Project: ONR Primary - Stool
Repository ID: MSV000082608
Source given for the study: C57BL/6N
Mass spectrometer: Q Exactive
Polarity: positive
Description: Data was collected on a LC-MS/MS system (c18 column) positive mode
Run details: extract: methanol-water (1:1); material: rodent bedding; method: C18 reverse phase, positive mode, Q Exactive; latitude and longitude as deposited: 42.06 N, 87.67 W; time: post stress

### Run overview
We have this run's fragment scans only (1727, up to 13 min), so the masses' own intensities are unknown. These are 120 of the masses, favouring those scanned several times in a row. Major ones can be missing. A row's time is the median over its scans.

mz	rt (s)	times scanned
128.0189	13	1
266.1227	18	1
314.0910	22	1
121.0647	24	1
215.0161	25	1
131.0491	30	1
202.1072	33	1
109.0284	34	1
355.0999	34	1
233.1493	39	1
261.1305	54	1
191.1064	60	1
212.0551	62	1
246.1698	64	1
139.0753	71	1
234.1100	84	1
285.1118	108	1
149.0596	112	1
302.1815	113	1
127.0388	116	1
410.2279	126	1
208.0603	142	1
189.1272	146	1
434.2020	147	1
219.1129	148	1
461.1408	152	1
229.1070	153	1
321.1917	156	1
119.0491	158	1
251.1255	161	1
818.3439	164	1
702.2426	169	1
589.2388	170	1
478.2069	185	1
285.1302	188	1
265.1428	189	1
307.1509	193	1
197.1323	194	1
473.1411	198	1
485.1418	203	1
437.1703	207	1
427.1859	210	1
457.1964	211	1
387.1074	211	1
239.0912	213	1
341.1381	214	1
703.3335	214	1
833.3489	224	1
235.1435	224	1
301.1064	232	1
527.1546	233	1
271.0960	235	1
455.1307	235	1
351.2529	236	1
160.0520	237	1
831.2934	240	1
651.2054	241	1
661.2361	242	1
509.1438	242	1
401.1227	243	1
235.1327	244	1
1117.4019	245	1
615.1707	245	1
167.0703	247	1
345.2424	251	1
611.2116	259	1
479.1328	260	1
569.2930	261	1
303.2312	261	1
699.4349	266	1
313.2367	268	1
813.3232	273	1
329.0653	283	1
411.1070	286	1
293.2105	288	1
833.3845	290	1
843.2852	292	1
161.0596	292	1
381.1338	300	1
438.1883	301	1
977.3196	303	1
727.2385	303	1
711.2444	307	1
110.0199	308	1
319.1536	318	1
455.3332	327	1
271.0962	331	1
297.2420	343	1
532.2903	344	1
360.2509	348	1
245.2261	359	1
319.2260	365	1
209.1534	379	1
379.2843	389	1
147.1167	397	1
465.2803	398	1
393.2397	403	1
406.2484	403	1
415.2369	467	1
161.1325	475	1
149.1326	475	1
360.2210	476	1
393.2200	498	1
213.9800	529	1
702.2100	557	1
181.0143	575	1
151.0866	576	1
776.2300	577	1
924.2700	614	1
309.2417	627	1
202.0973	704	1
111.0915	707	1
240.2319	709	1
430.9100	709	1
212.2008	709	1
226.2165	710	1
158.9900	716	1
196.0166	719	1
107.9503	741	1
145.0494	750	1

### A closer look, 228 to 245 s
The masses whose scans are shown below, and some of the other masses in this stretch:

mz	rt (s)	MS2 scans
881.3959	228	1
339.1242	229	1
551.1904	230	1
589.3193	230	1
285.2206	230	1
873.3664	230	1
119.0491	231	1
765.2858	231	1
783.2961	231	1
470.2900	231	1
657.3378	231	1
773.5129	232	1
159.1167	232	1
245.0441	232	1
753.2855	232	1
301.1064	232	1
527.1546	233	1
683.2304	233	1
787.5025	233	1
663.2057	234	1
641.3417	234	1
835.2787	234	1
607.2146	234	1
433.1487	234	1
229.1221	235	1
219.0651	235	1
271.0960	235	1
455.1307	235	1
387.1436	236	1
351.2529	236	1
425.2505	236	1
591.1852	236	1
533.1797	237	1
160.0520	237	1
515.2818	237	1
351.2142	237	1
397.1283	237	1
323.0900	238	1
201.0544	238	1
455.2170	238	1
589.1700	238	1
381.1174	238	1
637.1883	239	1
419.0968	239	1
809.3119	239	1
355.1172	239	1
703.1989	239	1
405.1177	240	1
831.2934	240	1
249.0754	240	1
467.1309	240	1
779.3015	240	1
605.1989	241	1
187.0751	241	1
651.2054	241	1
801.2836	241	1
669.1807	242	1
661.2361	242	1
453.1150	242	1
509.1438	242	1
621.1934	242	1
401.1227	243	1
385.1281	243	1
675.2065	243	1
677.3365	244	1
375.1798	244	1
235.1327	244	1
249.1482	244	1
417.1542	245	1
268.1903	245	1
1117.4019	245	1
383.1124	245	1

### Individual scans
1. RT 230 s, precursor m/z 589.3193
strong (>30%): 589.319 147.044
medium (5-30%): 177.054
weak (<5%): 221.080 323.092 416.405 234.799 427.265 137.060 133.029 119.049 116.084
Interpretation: Ranked ion formulas (unconfirmed): C33H49O7S+ 0.43. Small ions: 119.049 C8H7O+.

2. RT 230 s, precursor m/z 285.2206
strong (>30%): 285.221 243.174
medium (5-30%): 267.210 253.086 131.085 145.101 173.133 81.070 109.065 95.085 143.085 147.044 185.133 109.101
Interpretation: Ion formula C20H29O+; adduct and structure open. Estimated probability 1.00.
Peak formulas, by exact mass:
81.070 = C6H9+
95.085 = C7H11+
109.065 = C7H9O+
109.101 = C8H13+
131.085 = C10H11+
143.085 = C11H11+
145.101 = C11H13+
173.133 = C13H17+
185.133 = C14H17+
243.174 = C17H23O+
267.210 = C20H27+
285.221 = precursor

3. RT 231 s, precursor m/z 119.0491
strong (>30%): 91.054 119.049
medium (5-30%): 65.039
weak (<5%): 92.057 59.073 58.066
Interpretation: Ion formula C8H7O+; adduct and structure open. Estimated probability 1.00.
Peak formulas, by exact mass:
65.039 = C5H5+
91.054 = C7H7+
119.049 = precursor

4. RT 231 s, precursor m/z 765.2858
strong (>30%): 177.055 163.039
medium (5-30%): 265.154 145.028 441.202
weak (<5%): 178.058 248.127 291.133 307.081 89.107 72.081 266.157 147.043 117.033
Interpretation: C39H45N2O14+; most likely C39H44N2O14 as [M+H]+. No structure assigned. Estimated probability 0.82. Class: Cinnamic acids and derivatives.
Peak formulas, by exact mass:
145.028 = C9H5O2+
163.039 = C9H7O3+
177.055 = C10H9O3+
265.154 = C14H21N2O3+
441.202 = C24H29N2O6+

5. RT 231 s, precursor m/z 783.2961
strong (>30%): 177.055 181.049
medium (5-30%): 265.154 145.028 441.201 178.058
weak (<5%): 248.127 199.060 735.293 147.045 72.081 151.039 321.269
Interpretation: Ion formula probably C39H47N2O15+. This ion alone may not settle the call. Estimated probability 0.75.
Peak formulas, by exact mass:
145.028 = C9H5O2+
177.055 = C10H9O3+
181.049 = C9H9O4+
199.060 = C9H11O5+
248.127 = C14H18NO3+
265.154 = C14H21N2O3+
441.201 = C24H29N2O6+

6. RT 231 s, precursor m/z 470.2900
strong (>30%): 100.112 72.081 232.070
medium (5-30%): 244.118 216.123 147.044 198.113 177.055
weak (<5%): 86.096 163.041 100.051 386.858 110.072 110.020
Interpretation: Small ions: 100.112 C6H14N+, 72.081 C4H10N+.

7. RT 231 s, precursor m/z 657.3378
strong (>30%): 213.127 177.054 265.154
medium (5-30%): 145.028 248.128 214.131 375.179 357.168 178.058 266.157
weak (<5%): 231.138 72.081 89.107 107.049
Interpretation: Ranked ion formulas (unconfirmed): C35H49N2O10+ 0.22.

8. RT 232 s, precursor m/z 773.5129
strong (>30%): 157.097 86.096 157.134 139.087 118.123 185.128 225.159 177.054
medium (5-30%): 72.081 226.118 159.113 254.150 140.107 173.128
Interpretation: Ion formula probably C36H69N8O10+. Estimated probability 0.68.
Peak formulas, by exact mass:
72.081 = C4H10N+
86.096 = C5H12N+
118.123 = C6H16NO+
139.087 = C7H11N2O+
140.107 = C8H14NO+
157.097 = C7H13N2O2+
157.134 = C8H17N2O+
159.113 = C7H15N2O2+
173.128 = C8H17N2O2+
177.054 = C10H9O3+
185.128 = C9H17N2O2+
225.159 = C12H21N2O2+
226.118 = C10H16N3O3+
254.150 = C12H20N3O3+

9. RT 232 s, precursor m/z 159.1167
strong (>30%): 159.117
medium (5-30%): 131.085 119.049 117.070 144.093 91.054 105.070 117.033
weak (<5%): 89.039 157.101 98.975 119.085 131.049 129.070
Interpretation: Ion formula C12H15+; adduct and structure open. Possibly formed in the source. Estimated probability 0.99.
Peak formulas, by exact mass:
89.039 = C7H5+
91.054 = C7H7+
105.070 = C8H9+
117.070 = C9H9+
119.085 = C9H11+
129.070 = C10H9+
131.085 = C10H11+
144.093 = C11H12+•
159.117 = precursor

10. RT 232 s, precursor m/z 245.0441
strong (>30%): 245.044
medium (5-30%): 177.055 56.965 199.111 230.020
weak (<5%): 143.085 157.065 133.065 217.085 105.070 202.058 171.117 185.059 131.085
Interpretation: Ion formula probably C13H9O5+.

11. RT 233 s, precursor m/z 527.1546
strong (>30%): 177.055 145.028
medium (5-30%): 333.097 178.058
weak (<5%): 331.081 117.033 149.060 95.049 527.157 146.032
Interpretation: [M+H-H2O]+ of C27H28O12; a weak lead is COc1ccc(C=CC(=O)OC2CC(O)(C(=O)O)CC(O)C2OC(=O)C=Cc2ccc(O)c(OC)c2)cc1O or something close to it. Estimated probability 0.51.
Peak formulas, by exact mass:
145.028 = C9H5O2+
177.055 = C10H9O3+
333.097 = C17H17O7+
527.157 = precursor
Structure candidates for C27H28O12 [M+H-H2O]+, most likely first:
COc1ccc(C=CC(=O)OC2CC(O)(C(=O)O)CC(O)C2OC(=O)C=Cc2ccc(O)c(OC)c2)cc1O, p=0.13
4,5-Diferuloylquinic acid, COc1cc(C=CC(=O)OC2CC(O)(C(=O)O)CC(O)C2OC(=O)C=Cc2ccc(O)c(OC)c2)ccc1O, p=0.08
not listed, p=0.79

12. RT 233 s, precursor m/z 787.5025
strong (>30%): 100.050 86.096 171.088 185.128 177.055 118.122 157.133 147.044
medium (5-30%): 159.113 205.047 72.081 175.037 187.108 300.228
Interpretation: Small ions: 171.088 C6H11N4O2+, 159.113 C7H15N2O2+, 157.133 C8H17N2O+, 118.122 C6H16NO+, 100.050 C3H6N3O+, 86.096 C5H12N+, 72.081 C4H10N+.

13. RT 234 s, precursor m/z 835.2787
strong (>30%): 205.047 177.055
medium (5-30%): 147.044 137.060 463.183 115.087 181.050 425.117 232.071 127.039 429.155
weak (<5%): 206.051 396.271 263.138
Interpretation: Small ions: 137.060 C8H9O2+, 127.039 C6H7O3+, 115.087 C5H11N2O+.

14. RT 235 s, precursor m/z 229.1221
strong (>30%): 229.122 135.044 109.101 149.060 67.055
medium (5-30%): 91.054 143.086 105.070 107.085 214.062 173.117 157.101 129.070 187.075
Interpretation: Ion formula C15H17O2+; adduct and structure open. Estimated probability 0.99.
Peak formulas, by exact mass:
67.055 = C5H7+
91.054 = C7H7+
105.070 = C8H9+
107.085 = C8H11+
109.101 = C8H13+
129.070 = C10H9+
135.044 = C8H7O2+
143.086 = C11H11+
149.060 = C9H9O2+
157.101 = C12H13+
187.075 = C12H11O2+
229.122 = precursor

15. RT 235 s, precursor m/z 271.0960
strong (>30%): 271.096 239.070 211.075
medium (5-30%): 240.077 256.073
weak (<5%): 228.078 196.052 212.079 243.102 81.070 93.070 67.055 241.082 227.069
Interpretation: C16H15O4+; most likely C16H14O4 as [M+H]+. No structure assigned. Estimated probability 0.92.
Peak formulas, by exact mass:
211.075 = C14H11O2+
239.070 = C15H11O3+
240.077 = C15H12O3+•
243.102 = C15H15O3+
256.073 = C15H12O4+•
271.096 = precursor
Structure candidates for C16H14O4 [M+H]+, most likely first:
COc1cc(O)c2c(ccc3cc(OC)c(O)cc32)c1 (in silico), p=0.07
3,5-dimethoxy-2,7-phenanthrenediol, COc1cc2c(ccc3cc(O)cc(OC)c32)cc1O, p=0.06
COc1cc(O)c2c(ccc3cc(O)c(OC)cc32)c1 (in silico), p=0.03
not listed, p=0.84

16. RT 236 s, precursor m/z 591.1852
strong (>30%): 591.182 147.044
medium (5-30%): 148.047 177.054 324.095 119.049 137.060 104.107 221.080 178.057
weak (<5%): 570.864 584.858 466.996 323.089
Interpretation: Small ions: 137.060 C8H9O2+, 104.107 C5H14NO+.

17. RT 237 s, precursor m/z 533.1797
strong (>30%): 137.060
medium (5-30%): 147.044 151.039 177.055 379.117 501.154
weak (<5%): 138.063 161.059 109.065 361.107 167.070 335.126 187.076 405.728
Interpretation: Ion formula probably C30H29O9+. Estimated probability 0.51.
Peak formulas, by exact mass:
137.060 = C8H9O2+
147.044 = C9H7O2+
151.039 = C8H7O3+
177.055 = C10H9O3+
379.117 = C22H19O6+
501.154 = C29H25O8+

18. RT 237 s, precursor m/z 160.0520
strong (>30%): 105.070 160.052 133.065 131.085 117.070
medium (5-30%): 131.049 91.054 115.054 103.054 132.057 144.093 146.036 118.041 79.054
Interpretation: Losses from the precursor: CO to 132.057. Small ions: 115.054 C9H7+, 103.054 C8H7+, 91.054 C7H7+, 79.054 C6H7+.

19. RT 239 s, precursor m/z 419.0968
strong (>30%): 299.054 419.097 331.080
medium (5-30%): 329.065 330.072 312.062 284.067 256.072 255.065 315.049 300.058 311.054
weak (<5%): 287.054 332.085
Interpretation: Ion formula C20H19O10+; adduct and structure open. Estimated probability 0.95.
Peak formulas, by exact mass:
255.065 = C15H11O4+
256.072 = C15H12O4+•
284.067 = C16H12O5+•
299.054 = C16H11O6+
311.054 = C17H11O6+
312.062 = C17H12O6+•
315.049 = C16H11O7+
329.065 = C17H13O7+
330.072 = C17H14O7+•
331.080 = C17H15O7+
419.097 = precursor

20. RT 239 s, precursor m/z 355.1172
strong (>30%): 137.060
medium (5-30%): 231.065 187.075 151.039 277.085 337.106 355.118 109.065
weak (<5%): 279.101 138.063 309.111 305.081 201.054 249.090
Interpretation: Ion formula C20H19O6+; adduct and structure open. Estimated probability 1.00.
Peak formulas, by exact mass:
109.065 = C7H9O+
137.060 = C8H9O2+
151.039 = C8H7O3+
187.075 = C12H11O2+
201.054 = C12H9O3+
231.065 = C13H11O4+
277.085 = C18H13O3+
279.101 = C18H15O3+
305.081 = C19H13O4+
309.111 = C19H17O4+
337.106 = C20H17O5+
355.118 = precursor

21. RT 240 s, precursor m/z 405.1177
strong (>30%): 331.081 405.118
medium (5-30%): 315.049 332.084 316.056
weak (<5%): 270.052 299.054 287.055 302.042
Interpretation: C20H21O9+; most likely C20H20O9 as [M+H]+. No structure assigned. Estimated probability 0.91.
Peak formulas, by exact mass:
315.049 = C16H11O7+
331.081 = C17H15O7+
405.118 = precursor

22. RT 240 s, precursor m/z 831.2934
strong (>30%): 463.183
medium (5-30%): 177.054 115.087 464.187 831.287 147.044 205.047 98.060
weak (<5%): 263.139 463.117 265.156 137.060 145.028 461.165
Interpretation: Ion formula probably C41H48N2NaO15+. This ion alone may not settle the call. Estimated probability 0.84.
Peak formulas, by exact mass:
98.060 = C5H8NO+
115.087 = C5H11N2O+
147.044 = C9H7O2+
177.054 = C10H9O3+
205.047 = C9H10NaO4+
463.183 = C24H28N2NaO6+
831.287 = precursor

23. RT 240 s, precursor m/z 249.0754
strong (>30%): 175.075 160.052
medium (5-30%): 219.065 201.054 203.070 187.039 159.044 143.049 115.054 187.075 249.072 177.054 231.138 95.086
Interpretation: Ion formula C13H13O5+; adduct and structure open. Estimated probability 0.99.
Peak formulas, by exact mass:
115.054 = C9H7+
143.049 = C10H7O+
159.044 = C10H7O2+
160.052 = C10H8O2+•
175.075 = C11H11O2+
177.054 = C10H9O3+
187.039 = C11H7O3+
187.075 = C12H11O2+
201.054 = C12H9O3+
203.070 = C12H11O3+
219.065 = C12H11O4+

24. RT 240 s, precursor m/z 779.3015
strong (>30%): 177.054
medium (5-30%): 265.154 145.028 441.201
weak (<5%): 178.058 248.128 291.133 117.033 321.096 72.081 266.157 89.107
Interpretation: C40H47N2O14+; most likely C40H46N2O14 as [M+H]+. No structure assigned. Estimated probability 0.89.
Peak formulas, by exact mass:
145.028 = C9H5O2+
177.054 = C10H9O3+
265.154 = C14H21N2O3+
441.201 = C24H29N2O6+

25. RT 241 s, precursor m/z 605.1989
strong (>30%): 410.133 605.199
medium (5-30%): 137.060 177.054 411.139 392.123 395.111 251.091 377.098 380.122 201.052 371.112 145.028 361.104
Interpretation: C31H34NaO11+; most likely C31H34O11 as [M+Na]+. No structure assigned. Estimated probability 0.99.
Peak formulas, by exact mass:
137.060 = C8H9O2+
145.028 = C9H5O2+
177.054 = C10H9O3+
201.052 = C10H10NaO3+
251.091 = C13H15O5+
361.104 = C20H18NaO5+
371.112 = C20H19O7+
392.123 = C21H21NaO6+•
410.133 = C21H23NaO7+•
605.199 = precursor

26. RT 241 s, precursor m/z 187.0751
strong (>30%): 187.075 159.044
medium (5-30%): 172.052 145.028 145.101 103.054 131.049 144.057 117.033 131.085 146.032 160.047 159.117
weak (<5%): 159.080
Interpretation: Ion formula C12H11O2+; adduct and structure open. Estimated probability 0.99.
Peak formulas, by exact mass:
103.054 = C8H7+
117.033 = C8H5O+
131.049 = C9H7O+
131.085 = C10H11+
145.028 = C9H5O2+
159.044 = C10H7O2+
159.080 = C11H11O+
172.052 = C11H8O2+•
187.075 = precursor

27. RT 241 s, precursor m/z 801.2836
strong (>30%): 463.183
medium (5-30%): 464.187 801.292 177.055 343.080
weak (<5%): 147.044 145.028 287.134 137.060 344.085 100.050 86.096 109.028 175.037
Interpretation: Comes out with scan 24, and the two masses fit one molecule, C40H46N2O14, as [M+H]+ there and [M+Na]+ here. So this ion is probably C40H46N2NaO14+.
Peak formulas, by exact mass:
147.044 = C9H7O2+
177.055 = C10H9O3+
343.080 = C18H15O7+
463.183 = C24H28N2NaO6+
801.292 = precursor

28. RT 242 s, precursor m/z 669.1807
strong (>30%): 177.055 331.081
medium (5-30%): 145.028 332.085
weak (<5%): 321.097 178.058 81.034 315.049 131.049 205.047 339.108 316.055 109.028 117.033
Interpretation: Ion formula C33H33O15+; adduct and structure open. Estimated probability 1.00.
Peak formulas, by exact mass:
145.028 = C9H5O2+
177.055 = C10H9O3+
321.097 = C16H17O7+
331.081 = C17H15O7+

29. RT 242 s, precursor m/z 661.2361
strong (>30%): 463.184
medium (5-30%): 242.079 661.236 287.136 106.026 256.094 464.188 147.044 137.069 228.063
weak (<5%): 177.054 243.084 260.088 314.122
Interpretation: Ion formula probably C33H38N2NaO11+. This ion alone may not settle the call. Estimated probability 0.61.
Peak formulas, by exact mass:
106.026 = C4H5NNaO+
137.069 = C5H10N2NaO+
147.044 = C9H7O2+
177.054 = C10H9O3+
228.063 = C11H11NNaO3+
242.079 = C12H13NNaO3+
256.094 = C13H15NNaO3+
287.136 = C14H20N2NaO3+
463.184 = C24H28N2NaO6+
661.236 = precursor

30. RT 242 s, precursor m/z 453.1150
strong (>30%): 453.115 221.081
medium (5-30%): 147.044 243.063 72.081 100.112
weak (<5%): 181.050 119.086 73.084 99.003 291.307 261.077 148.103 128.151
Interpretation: C22H22NaO9+; most likely C22H22O9 as [M+Na]+. No structure assigned. Estimated probability 0.94.
Peak formulas, by exact mass:
119.086 = C9H11+
147.044 = C9H7O2+
181.050 = C9H9O4+
221.081 = C12H13O4+
243.063 = C12H12NaO4+
453.115 = precursor

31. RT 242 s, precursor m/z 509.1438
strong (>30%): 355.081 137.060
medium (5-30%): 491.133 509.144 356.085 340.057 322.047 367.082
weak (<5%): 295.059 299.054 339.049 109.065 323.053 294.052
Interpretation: Ion formula C27H25O10+; adduct and structure open. Estimated probability 0.98.
Peak formulas, by exact mass:
137.060 = C8H9O2+
355.081 = C19H15O7+
367.082 = C20H15O7+
491.133 = C27H23O9+
509.144 = precursor

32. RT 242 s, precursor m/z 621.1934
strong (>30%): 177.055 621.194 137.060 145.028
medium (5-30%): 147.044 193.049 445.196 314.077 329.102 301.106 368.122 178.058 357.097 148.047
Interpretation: C31H34NaO12+; most likely C31H34O12 as [M+Na]+. No structure assigned. This scan alone may not settle the call. Estimated probability 0.71.
Peak formulas, by exact mass:
137.060 = C8H9O2+
145.028 = C9H5O2+
147.044 = C9H7O2+
177.055 = C10H9O3+
193.049 = C10H9O4+
301.106 = C17H17O5+
314.077 = C17H14O6+•
329.102 = C18H17O6+
357.097 = C19H17O7+
621.194 = precursor

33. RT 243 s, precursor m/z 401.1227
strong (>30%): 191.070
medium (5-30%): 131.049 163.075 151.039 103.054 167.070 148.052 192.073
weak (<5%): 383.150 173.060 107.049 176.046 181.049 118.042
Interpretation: C21H21O8+; most likely C21H20O8 as [M+H]+. No structure assigned. Estimated probability 0.86.
Peak formulas, by exact mass:
103.054 = C8H7+
131.049 = C9H7O+
151.039 = C8H7O3+
163.075 = C10H11O2+
167.070 = C9H11O3+
191.070 = C11H11O3+

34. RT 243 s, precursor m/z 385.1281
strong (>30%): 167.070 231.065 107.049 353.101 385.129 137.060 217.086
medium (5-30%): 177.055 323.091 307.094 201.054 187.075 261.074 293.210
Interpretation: Ion formula probably C21H21O7+. Estimated probability 0.70.
Peak formulas, by exact mass:
107.049 = C7H7O+
137.060 = C8H9O2+
167.070 = C9H11O3+
177.055 = C10H9O3+
187.075 = C12H11O2+
201.054 = C12H9O3+
217.086 = C13H13O3+
231.065 = C13H11O4+
323.091 = C19H15O5+
353.101 = C20H17O6+
385.129 = precursor

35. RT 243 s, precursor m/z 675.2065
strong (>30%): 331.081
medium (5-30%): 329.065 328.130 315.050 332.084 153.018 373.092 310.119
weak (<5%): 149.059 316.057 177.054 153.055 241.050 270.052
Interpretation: Ion formula probably C36H35O13+. Estimated probability 0.51.
Peak formulas, by exact mass:
149.059 = C9H9O2+
153.018 = C7H5O4+
177.054 = C10H9O3+
315.050 = C16H11O7+
328.130 = C19H20O5+•
329.065 = C17H13O7+
331.081 = C17H15O7+
373.092 = C19H17O8+

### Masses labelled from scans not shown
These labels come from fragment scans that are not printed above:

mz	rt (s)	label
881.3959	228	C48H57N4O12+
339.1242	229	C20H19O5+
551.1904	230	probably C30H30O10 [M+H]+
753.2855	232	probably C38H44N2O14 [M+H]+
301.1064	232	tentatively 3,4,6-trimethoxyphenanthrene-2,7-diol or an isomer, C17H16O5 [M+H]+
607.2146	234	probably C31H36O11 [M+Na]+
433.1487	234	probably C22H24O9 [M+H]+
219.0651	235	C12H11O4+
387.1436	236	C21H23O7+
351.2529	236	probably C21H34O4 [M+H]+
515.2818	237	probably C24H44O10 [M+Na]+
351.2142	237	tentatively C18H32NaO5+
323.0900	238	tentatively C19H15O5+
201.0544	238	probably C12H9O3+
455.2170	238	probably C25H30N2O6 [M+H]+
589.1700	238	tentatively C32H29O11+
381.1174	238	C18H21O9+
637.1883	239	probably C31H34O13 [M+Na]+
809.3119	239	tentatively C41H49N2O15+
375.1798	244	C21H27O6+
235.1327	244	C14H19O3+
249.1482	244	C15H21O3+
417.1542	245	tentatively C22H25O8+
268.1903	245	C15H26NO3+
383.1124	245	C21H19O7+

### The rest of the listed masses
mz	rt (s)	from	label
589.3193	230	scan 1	not assigned
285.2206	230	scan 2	C20H29O+
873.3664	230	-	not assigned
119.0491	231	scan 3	C8H7O+
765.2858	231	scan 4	probably C39H44N2O14 [M+H]+
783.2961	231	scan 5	tentatively C39H47N2O15+
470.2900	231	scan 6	not assigned
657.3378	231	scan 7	not assigned
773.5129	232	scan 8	tentatively C36H69N8O10+
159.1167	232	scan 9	C12H15+
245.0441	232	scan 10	tentatively C13H9O5+
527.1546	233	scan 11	tentatively COc1ccc(C=CC(=O)OC2CC(O)(C(=O)O)CC(O)C2OC(=O)C=Cc2ccc(O)c(OC)c2)cc1O or an isomer, C27H28O12 [M+H-H2O]+
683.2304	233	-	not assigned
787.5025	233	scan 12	not assigned
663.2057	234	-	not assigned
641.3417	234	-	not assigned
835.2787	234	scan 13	not assigned
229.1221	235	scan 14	C15H17O2+
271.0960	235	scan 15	probably C16H14O4 [M+H]+
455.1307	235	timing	probably [M+Na]+ of the molecule that gives 433.1487 (C22H24O9)
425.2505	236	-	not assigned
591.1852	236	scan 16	not assigned
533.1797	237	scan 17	tentatively C30H29O9+
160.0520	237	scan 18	not assigned
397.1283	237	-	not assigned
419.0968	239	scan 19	C20H19O10+
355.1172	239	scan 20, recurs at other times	C20H19O6+ (perhaps background, or a peak's tail)
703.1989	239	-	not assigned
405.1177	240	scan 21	probably C20H20O9 [M+H]+
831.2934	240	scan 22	tentatively C41H48N2NaO15+
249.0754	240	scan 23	C13H13O5+
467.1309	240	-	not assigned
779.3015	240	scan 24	probably C40H46N2O14 [M+H]+
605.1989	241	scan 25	probably C31H34O11 [M+Na]+
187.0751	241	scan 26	C12H11O2+
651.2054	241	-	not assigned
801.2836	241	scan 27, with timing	probably [M+Na]+ of the molecule that gives 779.3015 (C40H46N2O14)
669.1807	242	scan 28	C33H33O15+
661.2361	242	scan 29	tentatively C33H38N2NaO11+
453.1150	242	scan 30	probably C22H22O9 [M+Na]+
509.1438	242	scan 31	C27H25O10+
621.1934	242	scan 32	probably C31H34O12 [M+Na]+
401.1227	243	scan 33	probably C21H20O8 [M+H]+
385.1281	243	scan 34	tentatively C21H21O7+
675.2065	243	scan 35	tentatively C36H35O13+
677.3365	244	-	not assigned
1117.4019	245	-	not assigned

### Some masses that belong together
- At 234 s, 2 masses probably come from one molecule, C22H24O9: 433.1487 [M+H]+ and 455.1307 [M+Na]+.
- At 240 s, 2 masses probably come from one molecule, C40H46N2O14: 779.3015 [M+H]+ and 801.2836 [M+Na]+.